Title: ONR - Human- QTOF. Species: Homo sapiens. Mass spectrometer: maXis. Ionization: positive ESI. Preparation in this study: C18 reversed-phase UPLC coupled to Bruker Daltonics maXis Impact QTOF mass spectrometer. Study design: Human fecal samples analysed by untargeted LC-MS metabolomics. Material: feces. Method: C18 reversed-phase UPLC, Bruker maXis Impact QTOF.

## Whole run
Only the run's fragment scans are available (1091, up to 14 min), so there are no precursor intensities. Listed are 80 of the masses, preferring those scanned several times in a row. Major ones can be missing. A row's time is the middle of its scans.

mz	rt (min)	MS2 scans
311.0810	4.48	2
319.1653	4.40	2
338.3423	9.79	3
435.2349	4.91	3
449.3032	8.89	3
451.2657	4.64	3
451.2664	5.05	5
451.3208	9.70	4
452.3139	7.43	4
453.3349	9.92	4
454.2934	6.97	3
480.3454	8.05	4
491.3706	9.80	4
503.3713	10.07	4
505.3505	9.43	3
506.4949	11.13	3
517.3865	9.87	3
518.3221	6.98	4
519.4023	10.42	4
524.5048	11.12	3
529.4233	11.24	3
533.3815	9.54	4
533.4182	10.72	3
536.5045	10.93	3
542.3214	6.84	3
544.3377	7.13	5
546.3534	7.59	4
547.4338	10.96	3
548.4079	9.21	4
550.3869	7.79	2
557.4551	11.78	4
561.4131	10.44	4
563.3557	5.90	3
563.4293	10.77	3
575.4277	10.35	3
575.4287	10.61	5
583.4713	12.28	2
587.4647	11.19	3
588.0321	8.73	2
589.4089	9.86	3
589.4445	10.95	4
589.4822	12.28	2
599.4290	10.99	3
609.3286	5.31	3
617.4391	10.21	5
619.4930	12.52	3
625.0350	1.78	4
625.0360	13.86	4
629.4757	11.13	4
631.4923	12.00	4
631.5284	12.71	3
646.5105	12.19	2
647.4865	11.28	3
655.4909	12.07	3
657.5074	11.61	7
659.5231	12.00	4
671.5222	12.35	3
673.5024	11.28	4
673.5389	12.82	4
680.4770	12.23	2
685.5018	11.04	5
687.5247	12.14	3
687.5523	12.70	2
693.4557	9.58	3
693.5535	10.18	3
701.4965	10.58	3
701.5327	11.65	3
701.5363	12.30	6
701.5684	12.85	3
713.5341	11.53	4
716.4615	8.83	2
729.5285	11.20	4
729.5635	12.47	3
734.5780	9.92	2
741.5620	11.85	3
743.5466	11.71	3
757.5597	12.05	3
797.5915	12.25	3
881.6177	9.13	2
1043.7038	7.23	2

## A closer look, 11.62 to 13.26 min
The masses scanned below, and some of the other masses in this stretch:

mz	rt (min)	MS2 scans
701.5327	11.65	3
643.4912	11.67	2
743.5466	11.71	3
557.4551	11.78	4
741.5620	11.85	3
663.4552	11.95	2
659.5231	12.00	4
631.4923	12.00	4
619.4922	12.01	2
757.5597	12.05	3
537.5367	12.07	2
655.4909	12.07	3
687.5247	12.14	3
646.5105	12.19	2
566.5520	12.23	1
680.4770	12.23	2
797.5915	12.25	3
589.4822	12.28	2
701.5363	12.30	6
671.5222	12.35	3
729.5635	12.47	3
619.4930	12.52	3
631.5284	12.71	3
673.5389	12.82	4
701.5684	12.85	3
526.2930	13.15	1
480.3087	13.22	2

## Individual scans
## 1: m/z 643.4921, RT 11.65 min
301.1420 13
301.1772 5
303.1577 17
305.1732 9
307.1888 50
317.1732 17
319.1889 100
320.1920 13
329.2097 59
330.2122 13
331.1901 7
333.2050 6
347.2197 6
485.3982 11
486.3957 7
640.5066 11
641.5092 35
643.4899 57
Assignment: Tentative composition C38H68NaO6+. Estimated probability 0.51.
Fragment ions: 301.1420 C16H22NaO4+; 301.1772 C17H26NaO3+; 303.1577 C16H24NaO4+; 305.1732 C16H26NaO4+; 307.1888 C16H28NaO4+; 317.1732 C17H26NaO4+; 319.1889 C17H28NaO4+; 329.2097 C19H30NaO3+; 331.1901 C20H27O4+; 333.2050 C18H30NaO4+; 347.2197 C19H32NaO4+; 643.4899 C38H68NaO6+ precursor

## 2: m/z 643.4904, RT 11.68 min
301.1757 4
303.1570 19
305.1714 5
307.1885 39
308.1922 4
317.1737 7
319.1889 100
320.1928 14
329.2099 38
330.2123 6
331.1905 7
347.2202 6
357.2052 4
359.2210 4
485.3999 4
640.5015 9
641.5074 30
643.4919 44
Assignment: Tentative composition C38H68NaO6+. Estimated probability 0.51.
Fragment ions: 303.1570 C16H24NaO4+; 307.1885 C16H28NaO4+; 317.1737 C17H26NaO4+; 319.1889 C17H28NaO4+; 329.2099 C19H30NaO3+; 331.1905 C20H27O4+; 347.2202 C19H32NaO4+; 359.2210 C20H32NaO4+; 643.4919 C38H68NaO6+ precursor

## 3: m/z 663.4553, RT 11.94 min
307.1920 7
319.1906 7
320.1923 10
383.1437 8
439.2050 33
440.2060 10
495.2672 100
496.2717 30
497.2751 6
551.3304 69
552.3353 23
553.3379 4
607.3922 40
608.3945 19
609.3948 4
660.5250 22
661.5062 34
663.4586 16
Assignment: [M+H]+, C42H63O4P, c1(C(C)(C)C)cc(C(C)(C)C)ccc1OP(=O)(Oc1ccc(C(C)(C)C)cc1C(C)(C)C)Oc1ccc(C(C)(C)C)cc1C(C)(C)C, Tris(2,4-di-tert-butylphenyl)phosphate [level 2].
Fragment ions: 439.2050 C26H32O4P+; 495.2672 C30H40O4P+; 551.3304 C34H48O4P+; 607.3922 C38H56O4P+; 663.4586 C42H64O4P+ precursor

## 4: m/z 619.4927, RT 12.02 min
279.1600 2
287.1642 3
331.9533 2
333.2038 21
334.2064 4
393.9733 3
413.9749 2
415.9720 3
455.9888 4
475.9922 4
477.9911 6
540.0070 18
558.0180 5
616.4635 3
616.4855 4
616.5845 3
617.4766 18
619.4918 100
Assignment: Tentative composition C36H68NaO6+. This spectrum alone may not be enough to confirm it.

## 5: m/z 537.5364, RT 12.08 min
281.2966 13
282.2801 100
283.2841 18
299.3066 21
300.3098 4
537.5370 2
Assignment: Tentatively N-[2-(hexadecanoylamino)ethyl]hexadecanamide, CCCCCCCCCCCCCCCC(=O)NCCNC(=O)CCCCCCCCCCCCCCC or a related isomer (C34H68N2O2, [M+H]+). Estimated probability 0.68.
Fragment ions: 281.2966 C18H37N2+; 282.2801 C18H36NO+; 299.3066 C18H39N2O+; 537.5370 C34H69N2O2+ precursor

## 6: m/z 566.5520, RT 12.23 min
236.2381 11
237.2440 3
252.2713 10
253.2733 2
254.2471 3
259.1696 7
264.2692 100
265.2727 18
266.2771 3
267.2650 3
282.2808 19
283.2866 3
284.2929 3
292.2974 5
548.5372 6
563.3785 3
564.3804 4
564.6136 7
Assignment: Lipid: Cer 18:1;O2/18:0 (C36H71NO3, [M+H]+).
Fragment ions: 236.2381 C16H30N+; 264.2692 C18H34N+; 282.2808 C18H36NO+

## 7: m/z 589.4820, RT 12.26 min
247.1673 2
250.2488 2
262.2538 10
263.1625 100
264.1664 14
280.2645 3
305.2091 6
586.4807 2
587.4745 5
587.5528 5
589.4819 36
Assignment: Tentative composition C35H66NaO5+. This spectrum alone may not be enough to confirm it. Estimated probability 0.50.
Fragment ions: 263.1625 C14H24NaO3+; 305.2091 C17H30NaO3+; 589.4819 C35H66NaO5+ precursor

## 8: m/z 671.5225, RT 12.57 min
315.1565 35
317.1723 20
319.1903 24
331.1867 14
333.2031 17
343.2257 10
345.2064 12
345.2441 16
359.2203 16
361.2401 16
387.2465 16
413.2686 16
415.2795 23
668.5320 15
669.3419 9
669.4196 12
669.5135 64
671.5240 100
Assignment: Tentative composition C40H72NaO6+.

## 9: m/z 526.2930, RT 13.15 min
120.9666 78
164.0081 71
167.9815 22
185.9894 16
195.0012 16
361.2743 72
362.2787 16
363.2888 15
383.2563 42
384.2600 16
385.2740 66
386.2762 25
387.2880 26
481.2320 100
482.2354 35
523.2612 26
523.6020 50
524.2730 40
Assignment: Losses from the precursor: C2H8NO4P to 385.2740.

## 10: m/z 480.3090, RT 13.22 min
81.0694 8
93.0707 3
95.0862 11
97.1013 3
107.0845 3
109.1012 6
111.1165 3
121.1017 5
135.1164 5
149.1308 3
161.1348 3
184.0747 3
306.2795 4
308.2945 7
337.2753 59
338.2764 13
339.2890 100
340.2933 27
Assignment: LPE 18:1, C23H46NO7P, [M+H]+; lysophosphatidylethanolamine by its class-specific fragments. Double-bond position and branching are not determined.
Fragment ions: 81.0694 C6H9+; 95.0862 C7H11+; 109.1012 C8H13+; 121.1017 C9H13+; 135.1164 C10H15+; 308.2945 C20H38NO+; 337.2753 C21H37O3+; 339.2890 C21H39O3+

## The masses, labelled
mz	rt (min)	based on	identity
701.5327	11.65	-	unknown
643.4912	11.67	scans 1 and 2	tentatively C38H68NaO6+
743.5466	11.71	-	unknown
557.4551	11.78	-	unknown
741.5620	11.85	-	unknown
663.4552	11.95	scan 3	putatively Tris(2,4-di-tert-butylphenyl)phosphate, C42H63O4P [M+H]+, usually a lab contaminant
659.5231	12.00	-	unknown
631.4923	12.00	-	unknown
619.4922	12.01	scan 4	tentatively C36H68NaO6+
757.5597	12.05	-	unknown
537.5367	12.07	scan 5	tentatively N-[2-(hexadecanoylamino)ethyl]hexadecanamide or an isomer, C34H68N2O2 [M+H]+, usually a lab contaminant
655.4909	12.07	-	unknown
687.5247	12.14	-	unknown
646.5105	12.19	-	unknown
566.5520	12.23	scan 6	Cer 18:1;O2/18:0, C36H71NO3 [M+H]+
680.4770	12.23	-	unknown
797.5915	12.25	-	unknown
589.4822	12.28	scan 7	tentatively C35H66NaO5+
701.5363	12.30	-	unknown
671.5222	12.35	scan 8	tentatively C40H72NaO6+
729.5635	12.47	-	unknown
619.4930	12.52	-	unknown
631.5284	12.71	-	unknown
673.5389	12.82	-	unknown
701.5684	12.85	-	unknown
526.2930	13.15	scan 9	unknown
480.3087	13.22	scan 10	LPE 18:1, C23H46NO7P [M+H]+